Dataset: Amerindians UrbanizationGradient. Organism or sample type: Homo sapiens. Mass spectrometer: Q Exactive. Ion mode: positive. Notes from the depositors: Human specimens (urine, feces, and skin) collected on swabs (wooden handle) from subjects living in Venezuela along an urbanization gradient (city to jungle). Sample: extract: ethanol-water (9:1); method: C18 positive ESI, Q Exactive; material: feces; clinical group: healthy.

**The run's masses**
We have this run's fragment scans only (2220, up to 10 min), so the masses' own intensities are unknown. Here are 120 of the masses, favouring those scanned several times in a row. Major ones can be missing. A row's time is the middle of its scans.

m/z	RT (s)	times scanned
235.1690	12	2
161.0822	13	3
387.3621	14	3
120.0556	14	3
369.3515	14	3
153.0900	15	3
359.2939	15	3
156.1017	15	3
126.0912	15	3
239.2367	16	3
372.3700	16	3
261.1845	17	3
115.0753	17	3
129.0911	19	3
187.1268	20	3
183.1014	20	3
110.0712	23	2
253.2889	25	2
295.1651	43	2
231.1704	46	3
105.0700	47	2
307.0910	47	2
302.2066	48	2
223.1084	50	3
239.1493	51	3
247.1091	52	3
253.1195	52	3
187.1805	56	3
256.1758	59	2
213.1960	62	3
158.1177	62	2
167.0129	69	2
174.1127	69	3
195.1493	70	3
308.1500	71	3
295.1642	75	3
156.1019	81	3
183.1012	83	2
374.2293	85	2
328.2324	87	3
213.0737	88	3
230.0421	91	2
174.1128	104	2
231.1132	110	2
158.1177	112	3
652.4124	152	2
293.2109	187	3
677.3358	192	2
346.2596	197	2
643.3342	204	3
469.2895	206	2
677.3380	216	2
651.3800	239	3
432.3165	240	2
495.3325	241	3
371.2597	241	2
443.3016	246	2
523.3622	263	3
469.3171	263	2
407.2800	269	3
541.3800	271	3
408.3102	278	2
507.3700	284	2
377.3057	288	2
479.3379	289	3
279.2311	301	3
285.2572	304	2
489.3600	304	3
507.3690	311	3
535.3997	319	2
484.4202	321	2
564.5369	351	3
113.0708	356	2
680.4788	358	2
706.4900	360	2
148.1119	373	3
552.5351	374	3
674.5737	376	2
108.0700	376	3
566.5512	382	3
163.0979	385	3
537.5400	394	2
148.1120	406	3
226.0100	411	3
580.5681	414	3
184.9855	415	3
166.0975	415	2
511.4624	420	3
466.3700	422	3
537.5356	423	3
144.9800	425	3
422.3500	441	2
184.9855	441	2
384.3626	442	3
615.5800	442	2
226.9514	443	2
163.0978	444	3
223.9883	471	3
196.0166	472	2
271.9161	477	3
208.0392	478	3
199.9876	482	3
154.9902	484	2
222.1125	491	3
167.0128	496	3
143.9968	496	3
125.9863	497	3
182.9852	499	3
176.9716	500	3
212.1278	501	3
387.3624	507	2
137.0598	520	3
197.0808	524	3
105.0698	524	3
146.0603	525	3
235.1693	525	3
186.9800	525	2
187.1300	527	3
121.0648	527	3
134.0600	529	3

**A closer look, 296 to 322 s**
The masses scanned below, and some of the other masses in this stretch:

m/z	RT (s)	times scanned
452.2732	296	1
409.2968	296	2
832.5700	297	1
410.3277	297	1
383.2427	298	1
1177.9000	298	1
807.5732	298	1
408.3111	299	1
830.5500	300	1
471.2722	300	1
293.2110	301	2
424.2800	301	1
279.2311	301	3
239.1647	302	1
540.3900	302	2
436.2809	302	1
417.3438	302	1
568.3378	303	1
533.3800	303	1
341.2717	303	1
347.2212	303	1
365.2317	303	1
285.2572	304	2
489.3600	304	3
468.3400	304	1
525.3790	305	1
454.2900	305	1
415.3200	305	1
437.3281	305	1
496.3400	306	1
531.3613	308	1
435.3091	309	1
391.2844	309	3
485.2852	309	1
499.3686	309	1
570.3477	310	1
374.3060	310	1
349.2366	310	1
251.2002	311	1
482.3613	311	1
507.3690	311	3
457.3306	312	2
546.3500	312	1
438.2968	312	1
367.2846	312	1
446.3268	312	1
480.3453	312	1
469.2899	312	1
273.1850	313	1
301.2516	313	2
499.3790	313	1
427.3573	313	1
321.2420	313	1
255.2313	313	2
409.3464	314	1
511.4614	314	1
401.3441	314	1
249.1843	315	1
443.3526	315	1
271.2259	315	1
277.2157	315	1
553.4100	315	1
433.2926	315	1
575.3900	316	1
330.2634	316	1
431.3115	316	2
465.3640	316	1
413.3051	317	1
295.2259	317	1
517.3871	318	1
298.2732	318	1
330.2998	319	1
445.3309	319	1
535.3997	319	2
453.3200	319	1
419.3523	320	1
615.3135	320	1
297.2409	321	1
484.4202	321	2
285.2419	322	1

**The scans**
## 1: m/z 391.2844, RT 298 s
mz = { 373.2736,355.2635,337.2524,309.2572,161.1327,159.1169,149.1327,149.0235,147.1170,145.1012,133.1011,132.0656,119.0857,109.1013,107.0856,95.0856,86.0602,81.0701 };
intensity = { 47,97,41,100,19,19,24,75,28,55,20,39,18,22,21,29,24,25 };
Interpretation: [M+H]+ of C24H38O4; probably 12-Ketolithocholic acid, CC(CCC(=O)O)C1CCC2C3CCC4CC(O)CCC4(C)C3CC(=O)C12C or a near isomer.
Annotated peaks:
- 373.2736: C24H37O3+ loss of H2O
- 355.2635: C24H35O2+ loss of 2 H2O
- 337.2524: C24H33O+ loss of 3 H2O
- 309.2572: C23H33+
- 161.1327: C12H17+
- 159.1169: C12H15+
- 149.1327: C11H17+
- 149.0235: C8H5O3+
- 147.1170: C11H15+
- 145.1012: C11H13+
- 133.1011: C10H13+
- 119.0857: C9H11+
- 109.1013: C8H13+
- 107.0856: C8H11+
- 95.0856: C7H11+
- 81.0701: C6H9+
Chance of each structure for C24H38O4 [M+H]+:
- 12-Ketolithocholic acid, CC(CCC(=O)O)C1CCC2C3CCC4CC(O)CCC4(C)C3CC(=O)C12C (0.28)
- 3beta-Hydroxy-11-oxo-5beta-cholan-24-oic Acid, CC(CCC(=O)O)C1CCC2C3CCC4CC(O)CCC4(C)C3C(=O)CC12C (0.12)
- 3alpha,7beta-Dihydroxy-5beta-chol-22-en-24-oic Acid, CC(C=CC(=O)O)C1CCC2C3C(O)CC4CC(O)CCC4(C)C3CCC12C (0.06)
- 7beta-Hydroxy-12-oxo-5beta-cholan-24-oic Acid, CC(CCC(=O)O)C1CCC2C3C(O)CC4CCCCC4(C)C3CC(=O)C12C (0.05)
- none of these (0.49)

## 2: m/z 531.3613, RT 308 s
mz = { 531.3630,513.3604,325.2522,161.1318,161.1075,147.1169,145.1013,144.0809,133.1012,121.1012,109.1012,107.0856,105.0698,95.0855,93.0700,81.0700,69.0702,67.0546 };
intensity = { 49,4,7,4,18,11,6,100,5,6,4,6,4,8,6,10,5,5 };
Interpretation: Fragments with one fitting formula: 161.1075 C10H13N2+, 147.1169 C11H15+, 145.1013 C11H13+, 144.0809 C10H10N+, 133.1012 C10H13+, 107.0856 C8H11+, 95.0855 C7H11+, 93.0700 C7H9+, 81.0700 C6H9+, 67.0546 C5H7+. Ranked ion formulas (unconfirmed): C31H51N2O3S+, score 0.12.

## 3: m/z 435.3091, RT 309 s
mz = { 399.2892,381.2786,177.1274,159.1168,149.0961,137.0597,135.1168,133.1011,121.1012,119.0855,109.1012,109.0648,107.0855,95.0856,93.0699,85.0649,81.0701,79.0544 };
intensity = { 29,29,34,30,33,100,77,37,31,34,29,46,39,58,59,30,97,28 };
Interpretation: Best ion formula, uncertain: C26H43O5+.
Annotated peaks:
- 399.2892: C26H39O3+ loss of 2 H2O
- 381.2786: C26H37O2+ loss of 3 H2O
- 177.1274: C12H17O+
- 159.1168: C12H15+
- 149.0961: C10H13O+
- 137.0597: C8H9O2+
- 135.1168: C10H15+
- 133.1011: C10H13+
- 119.0855: C9H11+
- 109.1012: C8H13+
- 109.0648: C7H9O+
- 107.0855: C8H11+
- 95.0856: C7H11+
- 93.0699: C7H9+
- 85.0649: C5H9O+
- 81.0701: C6H9+
- 79.0544: C6H7+

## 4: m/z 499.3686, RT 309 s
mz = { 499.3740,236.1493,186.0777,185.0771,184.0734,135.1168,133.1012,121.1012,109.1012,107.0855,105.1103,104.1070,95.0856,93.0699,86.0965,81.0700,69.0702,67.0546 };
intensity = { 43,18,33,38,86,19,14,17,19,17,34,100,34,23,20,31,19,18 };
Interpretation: Fragments with one fitting formula: 135.1168 C10H15+, 133.1012 C10H13+, 109.1012 C8H13+, 107.0855 C8H11+, 104.1070 C5H14NO+, 95.0856 C7H11+, 93.0699 C7H9+, 86.0965 C5H12N+, 81.0700 C6H9+, 69.0702 C5H9+, 67.0546 C5H7+.

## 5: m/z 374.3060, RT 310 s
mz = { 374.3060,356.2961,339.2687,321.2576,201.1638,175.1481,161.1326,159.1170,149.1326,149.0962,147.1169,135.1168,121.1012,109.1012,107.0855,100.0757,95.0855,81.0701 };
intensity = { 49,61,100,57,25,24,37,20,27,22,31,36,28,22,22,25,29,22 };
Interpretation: Best ion formula, uncertain: C24H40NO2+.
Annotated peaks:
- 374.3060: C24H40NO2+ precursor
- 356.2961: C24H38NO+ loss of H2O
- 339.2687: C24H35O+ loss of H2O + NH3
- 321.2576: C24H33+ loss of 2 H2O + NH3
- 201.1638: C15H21+
- 175.1481: C13H19+
- 161.1326: C12H17+
- 159.1170: C12H15+
- 149.1326: C11H17+
- 149.0962: C10H13O+
- 147.1169: C11H15+
- 135.1168: C10H15+
- 109.1012: C8H13+
- 107.0855: C8H11+
- 100.0757: C5H10NO+
- 95.0855: C7H11+
- 81.0701: C6H9+

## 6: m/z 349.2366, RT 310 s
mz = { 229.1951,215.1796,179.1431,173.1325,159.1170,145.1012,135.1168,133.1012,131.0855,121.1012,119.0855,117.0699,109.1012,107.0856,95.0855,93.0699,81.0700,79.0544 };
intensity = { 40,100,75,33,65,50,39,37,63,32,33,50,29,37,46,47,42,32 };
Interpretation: Ion formula C21H33O4+; adduct and structure open.
Annotated peaks:
- 229.1951: C17H25+
- 215.1796: C16H23+
- 179.1431: C12H19O+
- 173.1325: C13H17+
- 159.1170: C12H15+
- 145.1012: C11H13+
- 135.1168: C10H15+
- 133.1012: C10H13+
- 131.0855: C10H11+
- 119.0855: C9H11+
- 117.0699: C9H9+
- 109.1012: C8H13+
- 107.0856: C8H11+
- 95.0855: C7H11+
- 93.0699: C7H9+
- 81.0700: C6H9+
- 79.0544: C6H7+

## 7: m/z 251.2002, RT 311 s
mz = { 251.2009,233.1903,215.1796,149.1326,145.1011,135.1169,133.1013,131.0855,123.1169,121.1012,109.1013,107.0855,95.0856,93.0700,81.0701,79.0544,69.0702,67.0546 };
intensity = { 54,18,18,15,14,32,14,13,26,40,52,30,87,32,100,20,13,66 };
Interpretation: Ion formula C16H27O2+; adduct and structure open.
Annotated peaks:
- 251.2009: C16H27O2+ precursor
- 233.1903: C16H25O+ loss of H2O
- 215.1796: C16H23+ loss of 2 H2O
- 149.1326: C11H17+
- 135.1169: C10H15+
- 133.1013: C10H13+
- 131.0855: C10H11+
- 123.1169: C9H15+
- 109.1013: C8H13+
- 107.0855: C8H11+
- 95.0856: C7H11+
- 93.0700: C7H9+
- 81.0701: C6H9+
- 79.0544: C6H7+
- 69.0702: C5H9+
- 67.0546: C5H7+

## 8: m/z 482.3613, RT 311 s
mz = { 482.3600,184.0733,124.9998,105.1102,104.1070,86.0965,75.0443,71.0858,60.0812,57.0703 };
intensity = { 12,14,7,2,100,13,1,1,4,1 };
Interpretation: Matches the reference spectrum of LPC O-16:0: C24H52NO6P, ion [M+H]+.
Annotated peaks:
- 482.3600: C24H53NO6P+ precursor
- 184.0733: C5H15NO4P+
- 124.9998: C2H6O4P+
- 104.1070: C5H14NO+
- 86.0965: C5H12N+
- 75.0443: C3H7O2+
- 71.0858: C5H11+
- 60.0812: C3H10N+
- 57.0703: C4H9+

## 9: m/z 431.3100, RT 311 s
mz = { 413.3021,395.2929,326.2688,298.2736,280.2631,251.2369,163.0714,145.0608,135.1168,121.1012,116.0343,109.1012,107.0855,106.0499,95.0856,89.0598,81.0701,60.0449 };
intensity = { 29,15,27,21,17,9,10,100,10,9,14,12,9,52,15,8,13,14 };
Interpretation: Likely formula C22H42N2O6 ([M+H]+, ion C22H43N2O6+).
Annotated peaks:
- 413.3021: C22H41N2O5+ loss of H2O
- 395.2929: C22H39N2O4+ loss of 2 H2O
- 326.2688: C19H36NO3+
- 298.2736: C18H36NO2+
- 280.2631: C18H34NO+
- 251.2369: C17H31O+
- 163.0714: C5H11N2O4+
- 145.0608: C5H9N2O3+
- 135.1168: C10H15+
- 116.0343: C4H6NO3+
- 109.1012: C8H13+
- 107.0855: C8H11+
- 106.0499: C3H8NO3+
- 95.0856: C7H11+
- 81.0701: C6H9+
- 60.0449: C2H6NO+

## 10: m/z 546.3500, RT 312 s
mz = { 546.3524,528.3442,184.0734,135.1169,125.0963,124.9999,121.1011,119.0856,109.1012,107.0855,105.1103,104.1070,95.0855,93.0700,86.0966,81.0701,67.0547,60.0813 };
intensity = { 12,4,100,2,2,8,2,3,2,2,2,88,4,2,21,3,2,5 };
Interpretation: Best ion formula, uncertain: C26H54NNaO7P+. Another ion of the same compound would help confirm this.
Annotated peaks:
- 546.3524: C26H54NNaO7P+ precursor
- 104.1070: C5H14NO+
- 86.0966: C5H12N+
- 60.0813: C3H10N+

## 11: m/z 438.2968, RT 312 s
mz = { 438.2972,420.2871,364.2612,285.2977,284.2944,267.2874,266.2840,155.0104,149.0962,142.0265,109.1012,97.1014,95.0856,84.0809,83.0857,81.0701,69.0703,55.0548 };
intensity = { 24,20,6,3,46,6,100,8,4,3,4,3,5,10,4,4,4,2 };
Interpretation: Lipid LPE O-16:1 (C21H44NO6P, [M+H]+), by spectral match.
Annotated peaks:
- 438.2972: C21H45NO6P+ precursor
- 420.2871: C21H43NO5P+ loss of H2O
- 364.2612: C18H39NO4P+ loss of C3H6O2
- 284.2944: C18H38NO+
- 266.2840: C18H36N+
- 155.0104: C3H8O5P+
- 142.0265: C2H9NO4P+
- 97.1014: C7H13+
- 95.0856: C7H11+
- 84.0809: C5H10N+
- 83.0857: C6H11+
- 81.0701: C6H9+

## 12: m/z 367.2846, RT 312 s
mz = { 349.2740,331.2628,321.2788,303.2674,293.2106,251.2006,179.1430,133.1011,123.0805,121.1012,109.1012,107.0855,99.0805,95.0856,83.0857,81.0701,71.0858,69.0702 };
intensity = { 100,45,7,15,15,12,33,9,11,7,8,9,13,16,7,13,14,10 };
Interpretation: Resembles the [M+H]+ spectrum of FA 18:2;O (m/z 297.2424); the precursor differs by +C4H6O. Formula C22H38O4, [M+H]+. Treat the relationship as a lead only.
Annotated peaks:
- 349.2740: C22H37O3+ loss of H2O
- 331.2628: C22H35O2+ loss of 2 H2O
- 321.2788: C21H37O2+ loss of CH2O2
- 303.2674: C21H35O+ loss of CH2O2 + H2O
- 293.2106: C18H29O3+ loss of C4H10O
- 251.2006: C16H27O2+
- 179.1430: C12H19O+
- 133.1011: C10H13+
- 109.1012: C8H13+
- 107.0855: C8H11+
- 99.0805: C6H11O+
- 95.0856: C7H11+
- 83.0857: C6H11+
- 81.0701: C6H9+

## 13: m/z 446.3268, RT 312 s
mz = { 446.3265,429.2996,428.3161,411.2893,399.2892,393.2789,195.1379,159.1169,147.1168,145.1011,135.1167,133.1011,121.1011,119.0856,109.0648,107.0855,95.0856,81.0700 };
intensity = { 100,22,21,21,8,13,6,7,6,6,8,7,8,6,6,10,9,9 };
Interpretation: Ion formula C27H44NO4+; adduct and structure open.
Annotated peaks:
- 446.3265: C27H44NO4+ precursor
- 429.2996: C27H41O4+ loss of NH3
- 428.3161: C27H42NO3+ loss of H2O
- 411.2893: C27H39O3+ loss of H2O + NH3
- 399.2892: C26H39O3+ loss of CH5NO
- 393.2789: C27H37O2+ loss of 2 H2O + NH3
- 195.1379: C12H19O2+
- 159.1169: C12H15+
- 147.1168: C11H15+
- 145.1011: C11H13+
- 135.1167: C10H15+
- 133.1011: C10H13+
- 119.0856: C9H11+
- 109.0648: C7H9O+
- 107.0855: C8H11+
- 95.0856: C7H11+
- 81.0700: C6H9+

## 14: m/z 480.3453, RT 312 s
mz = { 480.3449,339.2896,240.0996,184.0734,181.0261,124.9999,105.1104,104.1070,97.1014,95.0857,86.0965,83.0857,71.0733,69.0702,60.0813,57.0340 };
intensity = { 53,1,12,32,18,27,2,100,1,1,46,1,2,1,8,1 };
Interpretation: Ion formula C24H51NO6P+; adduct and structure open.
Annotated peaks:
- 480.3449: C24H51NO6P+ precursor
- 240.0996: C8H19NO5P+
- 184.0734: C5H15NO4P+
- 181.0261: C5H10O5P+
- 124.9999: C2H6O4P+
- 104.1070: C5H14NO+
- 86.0965: C5H12N+
- 60.0813: C3H10N+

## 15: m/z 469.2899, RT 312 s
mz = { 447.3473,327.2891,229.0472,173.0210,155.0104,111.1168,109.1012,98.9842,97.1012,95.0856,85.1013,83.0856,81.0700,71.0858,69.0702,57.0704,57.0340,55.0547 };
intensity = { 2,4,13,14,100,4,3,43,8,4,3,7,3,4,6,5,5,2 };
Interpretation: Lipid LPG O-16:1 (C22H45O8P, [M+H]+); chains and positions are not fixed.
Annotated peaks:
- 327.2891: C20H39O3+
- 229.0472: C6H14O7P+
- 173.0210: C3H10O6P+
- 155.0104: C3H8O5P+
- 98.9842: H4O4P+
- 97.1012: C7H13+
- 95.0856: C7H11+
- 83.0856: C6H11+
- 71.0858: C5H11+
- 69.0702: C5H9+
- 57.0704: C4H9+
- 57.0340: C3H5O+

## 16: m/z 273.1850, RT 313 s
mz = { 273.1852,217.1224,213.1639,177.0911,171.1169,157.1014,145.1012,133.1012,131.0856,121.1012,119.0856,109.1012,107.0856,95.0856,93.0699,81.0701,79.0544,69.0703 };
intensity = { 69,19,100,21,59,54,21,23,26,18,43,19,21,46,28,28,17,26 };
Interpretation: Ion formula C18H25O2+; adduct and structure open.
Annotated peaks:
- 273.1852: C18H25O2+ precursor
- 217.1224: C14H17O2+ loss of C4H8
- 213.1639: C16H21+ loss of C2H4O2
- 177.0911: C11H13O2+ loss of C7H12
- 171.1169: C13H15+
- 157.1014: C12H13+
- 145.1012: C11H13+
- 133.1012: C10H13+
- 131.0856: C10H11+
- 119.0856: C9H11+
- 109.1012: C8H13+
- 107.0856: C8H11+
- 95.0856: C7H11+
- 93.0699: C7H9+
- 81.0701: C6H9+
- 79.0544: C6H7+
- 69.0703: C5H9+

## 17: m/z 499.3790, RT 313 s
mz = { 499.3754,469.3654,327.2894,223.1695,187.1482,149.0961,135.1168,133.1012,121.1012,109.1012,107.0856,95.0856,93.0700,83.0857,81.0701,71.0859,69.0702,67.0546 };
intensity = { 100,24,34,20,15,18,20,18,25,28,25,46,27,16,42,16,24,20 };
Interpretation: Ion formula C32H51O4+; adduct and structure open.
Annotated peaks:
- 499.3754: C32H51O4+ precursor
- 469.3654: C31H49O3+ loss of CH2O
- 327.2894: C20H39O3+
- 223.1695: C14H23O2+
- 187.1482: C14H19+
- 149.0961: C10H13O+
- 135.1168: C10H15+
- 133.1012: C10H13+
- 109.1012: C8H13+
- 107.0856: C8H11+
- 95.0856: C7H11+
- 93.0700: C7H9+
- 83.0857: C6H11+
- 81.0701: C6H9+
- 71.0859: C5H11+
- 69.0702: C5H9+
- 67.0546: C5H7+

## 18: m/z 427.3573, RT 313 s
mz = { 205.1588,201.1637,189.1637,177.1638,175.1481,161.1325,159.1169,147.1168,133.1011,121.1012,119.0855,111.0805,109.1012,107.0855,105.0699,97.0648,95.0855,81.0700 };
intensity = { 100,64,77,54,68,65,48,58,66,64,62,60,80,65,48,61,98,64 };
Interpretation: Ion formula C29H47O2+; adduct and structure open.
Annotated peaks:
- 205.1588: C14H21O+
- 201.1637: C15H21+
- 189.1637: C14H21+
- 177.1638: C13H21+
- 175.1481: C13H19+
- 161.1325: C12H17+
- 159.1169: C12H15+
- 147.1168: C11H15+
- 133.1011: C10H13+
- 119.0855: C9H11+
- 111.0805: C7H11O+
- 109.1012: C8H13+
- 107.0855: C8H11+
- 105.0699: C8H9+
- 97.0648: C6H9O+
- 95.0855: C7H11+
- 81.0700: C6H9+

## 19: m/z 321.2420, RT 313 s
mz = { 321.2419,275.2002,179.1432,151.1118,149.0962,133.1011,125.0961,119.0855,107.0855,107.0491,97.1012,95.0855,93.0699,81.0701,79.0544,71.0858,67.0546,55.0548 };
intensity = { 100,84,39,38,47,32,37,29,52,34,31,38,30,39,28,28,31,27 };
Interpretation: Tentatively the lipid FA 18:4;O ethyl ester (C20H32O3, [M+H]+).
Annotated peaks:
- 321.2419: C20H33O3+ precursor
- 275.2002: C18H27O2+ loss of C2H6O
- 179.1432: C12H19O+
- 151.1118: C10H15O+
- 149.0962: C10H13O+
- 133.1011: C10H13+
- 125.0961: C8H13O+
- 119.0855: C9H11+
- 107.0855: C8H11+
- 107.0491: C7H7O+
- 97.1012: C7H13+
- 95.0855: C7H11+
- 93.0699: C7H9+
- 81.0701: C6H9+
- 79.0544: C6H7+
- 71.0858: C5H11+
- 67.0546: C5H7+
- 55.0548: C4H7+

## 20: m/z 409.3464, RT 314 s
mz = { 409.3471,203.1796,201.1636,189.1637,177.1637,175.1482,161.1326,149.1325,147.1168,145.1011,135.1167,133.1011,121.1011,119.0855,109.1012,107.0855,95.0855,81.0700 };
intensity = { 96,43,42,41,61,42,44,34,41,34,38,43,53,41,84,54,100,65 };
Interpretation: Ion formula C29H45O+; adduct and structure open. This scan alone may not settle the call.
Annotated peaks:
- 409.3471: C29H45O+ precursor
- 203.1796: C15H23+
- 201.1636: C15H21+
- 189.1637: C14H21+
- 177.1637: C13H21+
- 175.1482: C13H19+
- 161.1326: C12H17+
- 149.1325: C11H17+
- 147.1168: C11H15+
- 145.1011: C11H13+
- 135.1167: C10H15+
- 133.1011: C10H13+
- 119.0855: C9H11+
- 109.1012: C8H13+
- 107.0855: C8H11+
- 95.0855: C7H11+
- 81.0700: C6H9+

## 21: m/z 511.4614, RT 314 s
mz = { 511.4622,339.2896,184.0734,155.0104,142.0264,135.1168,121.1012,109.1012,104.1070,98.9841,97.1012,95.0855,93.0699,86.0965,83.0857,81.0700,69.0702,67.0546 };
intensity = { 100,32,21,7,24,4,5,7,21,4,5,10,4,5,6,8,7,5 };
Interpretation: Fragments with one fitting formula: 135.1168 C10H15+, 109.1012 C8H13+, 104.1070 C5H14NO+, 97.1012 C7H13+, 95.0855 C7H11+, 93.0699 C7H9+, 86.0965 C5H12N+, 83.0857 C6H11+, 81.0700 C6H9+, 69.0702 C5H9+, 67.0546 C5H7+.

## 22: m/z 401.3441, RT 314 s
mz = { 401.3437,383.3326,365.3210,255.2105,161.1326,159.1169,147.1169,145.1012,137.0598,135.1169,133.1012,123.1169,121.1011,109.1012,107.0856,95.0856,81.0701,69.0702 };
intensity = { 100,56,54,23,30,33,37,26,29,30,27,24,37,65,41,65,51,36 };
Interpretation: Ion formula C27H45O2+; adduct and structure open.
Annotated peaks:
- 401.3437: C27H45O2+ precursor
- 383.3326: C27H43O+ loss of H2O
- 365.3210: C27H41+ loss of 2 H2O
- 255.2105: C19H27+
- 161.1326: C12H17+
- 159.1169: C12H15+
- 147.1169: C11H15+
- 145.1012: C11H13+
- 137.0598: C8H9O2+
- 135.1169: C10H15+
- 133.1012: C10H13+
- 123.1169: C9H15+
- 109.1012: C8H13+
- 107.0856: C8H11+
- 95.0856: C7H11+
- 81.0701: C6H9+
- 69.0702: C5H9+

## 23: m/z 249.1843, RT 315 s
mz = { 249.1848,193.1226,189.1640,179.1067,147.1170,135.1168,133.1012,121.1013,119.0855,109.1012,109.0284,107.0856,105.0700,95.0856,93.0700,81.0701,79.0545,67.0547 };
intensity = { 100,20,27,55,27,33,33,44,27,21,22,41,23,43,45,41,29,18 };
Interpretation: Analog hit: FA 20:4 | [M+H]+ | delta -56.0626 | -C4H8. Likely C16H24O2, observed as [M+H]+. Likely change: C4H8 fewer (shorter chain). Treat the relationship as a lead only.
Annotated peaks:
- 249.1848: C16H25O2+ precursor
- 193.1226: C12H17O2+ loss of C4H8
- 189.1640: C14H21+ loss of C2H4O2
- 179.1067: C11H15O2+ loss of C5H10
- 147.1170: C11H15+
- 135.1168: C10H15+
- 133.1012: C10H13+
- 119.0855: C9H11+
- 109.1012: C8H13+
- 107.0856: C8H11+
- 105.0700: C8H9+
- 95.0856: C7H11+
- 93.0700: C7H9+
- 81.0701: C6H9+
- 79.0545: C6H7+
- 67.0547: C5H7+

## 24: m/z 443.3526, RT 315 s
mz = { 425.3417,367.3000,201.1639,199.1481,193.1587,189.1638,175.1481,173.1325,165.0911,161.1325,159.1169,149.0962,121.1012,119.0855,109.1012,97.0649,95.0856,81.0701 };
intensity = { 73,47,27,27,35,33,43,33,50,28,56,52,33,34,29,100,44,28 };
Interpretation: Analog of 22-Hydoxy-2-hopen-1-one (CC(C)(O)C1CCC2(C)C1CCC1(C)C2CCC2C3(C)C(=O)C=CC(C)(C)C3CCC21C); mass difference +1.9793, +O -CH2. Likely C29H46O3, observed as [M+H]+. The scaffold is a hypothesis.
Annotated peaks:
- 425.3417: C29H45O2+ loss of H2O
- 367.3000: C26H39O+ loss of C3H8O2
- 201.1639: C15H21+
- 199.1481: C15H19+
- 193.1587: C13H21O+
- 189.1638: C14H21+
- 175.1481: C13H19+
- 173.1325: C13H17+
- 161.1325: C12H17+
- 159.1169: C12H15+
- 149.0962: C10H13O+
- 119.0855: C9H11+
- 109.1012: C8H13+
- 97.0649: C6H9O+
- 95.0856: C7H11+
- 81.0701: C6H9+

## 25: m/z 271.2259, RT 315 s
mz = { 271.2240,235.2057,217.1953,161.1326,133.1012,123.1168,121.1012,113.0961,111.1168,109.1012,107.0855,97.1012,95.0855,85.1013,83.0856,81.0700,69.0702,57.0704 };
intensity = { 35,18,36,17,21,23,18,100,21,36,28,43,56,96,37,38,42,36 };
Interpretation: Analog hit: 9,10-Dihydroxystearic acid | CCCCCCCCC(O)C(O)CCCCCCCC(=O)O | [M+H-H2O]+ | delta -28.0313 | -C2H4. Ion formula C16H31O3+. The scaffold is a hypothesis.
Annotated peaks:
- 271.2240: C16H31O3+ precursor
- 235.2057: C16H27O+ loss of 2 H2O
- 217.1953: C16H25+ loss of 3 H2O
- 133.1012: C10H13+
- 123.1168: C9H15+
- 113.0961: C7H13O+
- 111.1168: C8H15+
- 109.1012: C8H13+
- 97.1012: C7H13+
- 95.0855: C7H11+
- 85.1013: C6H13+
- 83.0856: C6H11+
- 81.0700: C6H9+
- 69.0702: C5H9+
- 57.0704: C4H9+

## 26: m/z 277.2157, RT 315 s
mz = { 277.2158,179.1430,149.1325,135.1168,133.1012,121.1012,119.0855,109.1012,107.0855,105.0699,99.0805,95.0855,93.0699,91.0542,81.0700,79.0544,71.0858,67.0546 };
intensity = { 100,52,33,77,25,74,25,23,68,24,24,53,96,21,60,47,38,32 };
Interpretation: Ion formula C18H29O2+; adduct and structure open.
Annotated peaks:
- 277.2158: C18H29O2+ precursor
- 179.1430: C12H19O+ loss of C6H10O
- 149.1325: C11H17+
- 135.1168: C10H15+
- 133.1012: C10H13+
- 119.0855: C9H11+
- 109.1012: C8H13+
- 107.0855: C8H11+
- 105.0699: C8H9+
- 99.0805: C6H11O+
- 95.0855: C7H11+
- 93.0699: C7H9+
- 91.0542: C7H7+
- 81.0700: C6H9+
- 79.0544: C6H7+
- 71.0858: C5H11+
- 67.0546: C5H7+

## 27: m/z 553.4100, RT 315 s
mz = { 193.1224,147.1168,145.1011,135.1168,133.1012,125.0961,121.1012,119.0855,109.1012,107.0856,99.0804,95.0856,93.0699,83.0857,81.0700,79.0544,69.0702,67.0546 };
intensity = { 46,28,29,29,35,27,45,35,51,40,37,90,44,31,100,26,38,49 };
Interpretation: Best ion formula, uncertain: C32H57O7+. Another ion of the same compound would help confirm this.
Annotated peaks:
- 193.1224: C12H17O2+
- 147.1168: C11H15+
- 145.1011: C11H13+
- 135.1168: C10H15+
- 133.1012: C10H13+
- 125.0961: C8H13O+
- 119.0855: C9H11+
- 109.1012: C8H13+
- 107.0856: C8H11+
- 99.0804: C6H11O+
- 95.0856: C7H11+
- 93.0699: C7H9+
- 83.0857: C6H11+
- 81.0700: C6H9+
- 79.0544: C6H7+
- 69.0702: C5H9+
- 67.0546: C5H7+

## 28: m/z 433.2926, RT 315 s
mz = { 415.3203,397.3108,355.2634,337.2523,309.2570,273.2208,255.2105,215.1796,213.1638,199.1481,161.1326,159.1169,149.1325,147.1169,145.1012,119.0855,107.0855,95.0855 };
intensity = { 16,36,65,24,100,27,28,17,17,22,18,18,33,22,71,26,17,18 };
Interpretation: Best ion formula, uncertain: C26H41O5+. This spectrum alone may not be enough to confirm it.
Annotated peaks:
- 355.2634: C24H35O2+ loss of C2H6O3
- 337.2523: C24H33O+
- 309.2570: C23H33+
- 273.2208: C19H29O+
- 255.2105: C19H27+
- 215.1796: C16H23+
- 213.1638: C16H21+
- 199.1481: C15H19+
- 161.1326: C12H17+
- 159.1169: C12H15+
- 149.1325: C11H17+
- 147.1169: C11H15+
- 145.1012: C11H13+
- 119.0855: C9H11+
- 107.0855: C8H11+
- 95.0855: C7H11+
Chance of each structure for C26H40O5 [M+H]+:
- CC(=O)OC1CCC2(C)C(CCC3C2CC(=O)C2(C)C(C(C)CCC(=O)O)CCC32)C1 (0.26)
- none of these (0.74)

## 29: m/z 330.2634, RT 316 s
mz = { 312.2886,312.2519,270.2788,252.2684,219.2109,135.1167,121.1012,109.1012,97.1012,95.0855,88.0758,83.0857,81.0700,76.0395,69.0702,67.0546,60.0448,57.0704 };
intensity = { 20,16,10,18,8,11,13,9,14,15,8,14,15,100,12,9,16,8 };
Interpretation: C18H35NO4, seen as [M+H]+. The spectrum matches 3-hydroxyhexadecanoyl glycine, CCCCCCCCCCCCCC(O)CC(=O)NCC(=O)O (MSI level 2). Chain isomers are possible.
Annotated peaks:
- 312.2519: C18H34NO3+ loss of H2O
- 219.2109: C16H27+
- 135.1167: C10H15+
- 109.1012: C8H13+
- 97.1012: C7H13+
- 95.0855: C7H11+
- 83.0857: C6H11+
- 81.0700: C6H9+
- 76.0395: C2H6NO2+
- 69.0702: C5H9+
- 67.0546: C5H7+
- 57.0704: C4H9+

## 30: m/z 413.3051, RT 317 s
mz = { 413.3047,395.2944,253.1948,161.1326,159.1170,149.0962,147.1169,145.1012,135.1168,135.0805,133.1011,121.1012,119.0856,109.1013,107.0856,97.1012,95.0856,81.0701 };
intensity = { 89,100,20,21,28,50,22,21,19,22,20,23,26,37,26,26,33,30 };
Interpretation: Ion formula C27H41O3+; adduct and structure open.
Annotated peaks:
- 413.3047: C27H41O3+ precursor
- 395.2944: C27H39O2+ loss of H2O
- 253.1948: C19H25+
- 161.1326: C12H17+
- 159.1170: C12H15+
- 149.0962: C10H13O+
- 147.1169: C11H15+
- 145.1012: C11H13+
- 135.1168: C10H15+
- 135.0805: C9H11O+
- 133.1011: C10H13+
- 119.0856: C9H11+
- 109.1013: C8H13+
- 107.0856: C8H11+
- 97.1012: C7H13+
- 95.0856: C7H11+
- 81.0701: C6H9+
Chance of each structure for C27H40O3 [M+H]+:
- Calcipotriol, C=C1C(=CC=C2CCCC3(C)C2CCC3C(C)C=CC(O)C2CC2)CC(O)CC1O (0.10)
- none of these (0.90)

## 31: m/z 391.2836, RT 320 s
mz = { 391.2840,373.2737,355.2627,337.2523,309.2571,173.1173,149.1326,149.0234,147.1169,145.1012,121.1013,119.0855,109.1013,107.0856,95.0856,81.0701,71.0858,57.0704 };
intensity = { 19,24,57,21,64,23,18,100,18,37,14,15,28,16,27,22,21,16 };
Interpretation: Ion formula C24H39O4+; adduct and structure open.
Annotated peaks:
- 391.2840: C24H39O4+ precursor
- 373.2737: C24H37O3+ loss of H2O
- 355.2627: C24H35O2+ loss of 2 H2O
- 337.2523: C24H33O+ loss of 3 H2O
- 309.2571: C23H33+
- 173.1173: C9H17O3+
- 149.1326: C11H17+
- 149.0234: C8H5O3+
- 147.1169: C11H15+
- 145.1012: C11H13+
- 119.0855: C9H11+
- 109.1013: C8H13+
- 107.0856: C8H11+
- 95.0856: C7H11+
- 81.0701: C6H9+
- 71.0858: C5H11+
- 57.0704: C4H9+

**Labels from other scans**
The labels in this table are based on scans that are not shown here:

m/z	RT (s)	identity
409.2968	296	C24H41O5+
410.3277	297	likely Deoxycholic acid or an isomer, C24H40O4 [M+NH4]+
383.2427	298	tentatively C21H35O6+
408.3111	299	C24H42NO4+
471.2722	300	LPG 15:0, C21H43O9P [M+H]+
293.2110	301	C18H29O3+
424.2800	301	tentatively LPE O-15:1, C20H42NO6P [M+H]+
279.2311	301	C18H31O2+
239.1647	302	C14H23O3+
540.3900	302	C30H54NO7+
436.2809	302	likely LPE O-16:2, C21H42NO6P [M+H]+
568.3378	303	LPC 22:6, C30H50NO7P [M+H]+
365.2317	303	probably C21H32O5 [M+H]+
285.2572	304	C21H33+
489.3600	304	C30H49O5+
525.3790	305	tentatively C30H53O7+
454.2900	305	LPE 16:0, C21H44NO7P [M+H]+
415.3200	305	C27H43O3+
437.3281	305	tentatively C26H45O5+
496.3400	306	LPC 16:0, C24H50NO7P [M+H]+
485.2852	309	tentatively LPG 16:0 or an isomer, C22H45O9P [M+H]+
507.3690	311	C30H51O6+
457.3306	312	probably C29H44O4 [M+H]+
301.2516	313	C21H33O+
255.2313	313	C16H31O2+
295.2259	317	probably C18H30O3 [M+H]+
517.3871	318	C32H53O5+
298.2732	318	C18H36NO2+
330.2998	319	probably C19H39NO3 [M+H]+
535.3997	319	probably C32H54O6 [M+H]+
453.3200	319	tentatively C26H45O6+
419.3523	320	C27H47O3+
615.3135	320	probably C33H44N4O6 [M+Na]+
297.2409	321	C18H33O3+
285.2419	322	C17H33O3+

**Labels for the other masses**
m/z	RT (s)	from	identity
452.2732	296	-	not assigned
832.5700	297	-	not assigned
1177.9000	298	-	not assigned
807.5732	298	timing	probably [2M+Na]+ of the molecule that gives 410.3277 (likely Deoxycholic acid or an isomer)
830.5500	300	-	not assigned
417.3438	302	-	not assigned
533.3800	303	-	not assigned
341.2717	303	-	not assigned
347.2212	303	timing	probably [M+H-H2O]+ of the molecule that gives 365.2317 (C21H32O5)
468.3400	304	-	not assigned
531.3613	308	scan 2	not assigned
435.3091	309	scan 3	tentatively C26H43O5+
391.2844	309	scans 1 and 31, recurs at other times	likely 12-Ketolithocholic acid or an isomer, C24H38O4 [M+H]+ (perhaps background, or a peak's tail)
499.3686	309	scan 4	not assigned
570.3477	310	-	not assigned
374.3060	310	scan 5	tentatively C24H40NO2+
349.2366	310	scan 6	C21H33O4+
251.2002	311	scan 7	C16H27O2+
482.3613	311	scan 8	putatively LPC O-16:0, C24H52NO6P [M+H]+
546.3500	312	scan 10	tentatively C26H54NNaO7P+
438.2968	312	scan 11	putatively LPE O-16:1, C21H44NO6P [M+H]+
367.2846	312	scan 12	probably C22H38O4 [M+H]+
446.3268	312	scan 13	C27H44NO4+
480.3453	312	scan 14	C24H51NO6P+
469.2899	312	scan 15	LPG O-16:1, C22H45O8P [M+H]+
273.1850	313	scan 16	C18H25O2+
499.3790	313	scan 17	C32H51O4+
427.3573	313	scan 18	C29H47O2+
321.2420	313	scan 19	tentatively FA 18:4;O ethyl ester, C20H32O3 [M+H]+
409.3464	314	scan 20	probably C29H45O+
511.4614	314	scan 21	not assigned
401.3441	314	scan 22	C27H45O2+
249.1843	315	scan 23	probably C16H24O2 [M+H]+
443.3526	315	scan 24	probably C29H46O3 [M+H]+
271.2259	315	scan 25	C16H31O3+
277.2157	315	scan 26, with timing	probably [M+H-H2O]+ of the molecule that gives 295.2259 (C18H30O3)
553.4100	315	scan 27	tentatively C32H57O7+
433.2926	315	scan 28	tentatively C26H41O5+
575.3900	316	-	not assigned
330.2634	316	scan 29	putatively 3-hydroxyhexadecanoyl glycine or an isomer, C18H35NO4 [M+H]+
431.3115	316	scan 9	probably C22H42N2O6 [M+H]+
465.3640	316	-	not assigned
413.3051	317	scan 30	C27H41O3+
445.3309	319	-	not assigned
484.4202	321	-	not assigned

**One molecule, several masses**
- At 297 s, 2 masses probably come from one molecule, likely Deoxycholic acid or an isomer (C24H40O4): 410.3277 [M+NH4]+ and 807.5732 [2M+Na]+.
- At 303 s, 2 masses probably come from one molecule, C21H32O5: 365.2317 [M+H]+ and 347.2212 [M+H-H2O]+.
- At 317 s, 2 masses probably come from one molecule, C18H30O3: 295.2259 [M+H]+ and 277.2157 [M+H-H2O]+.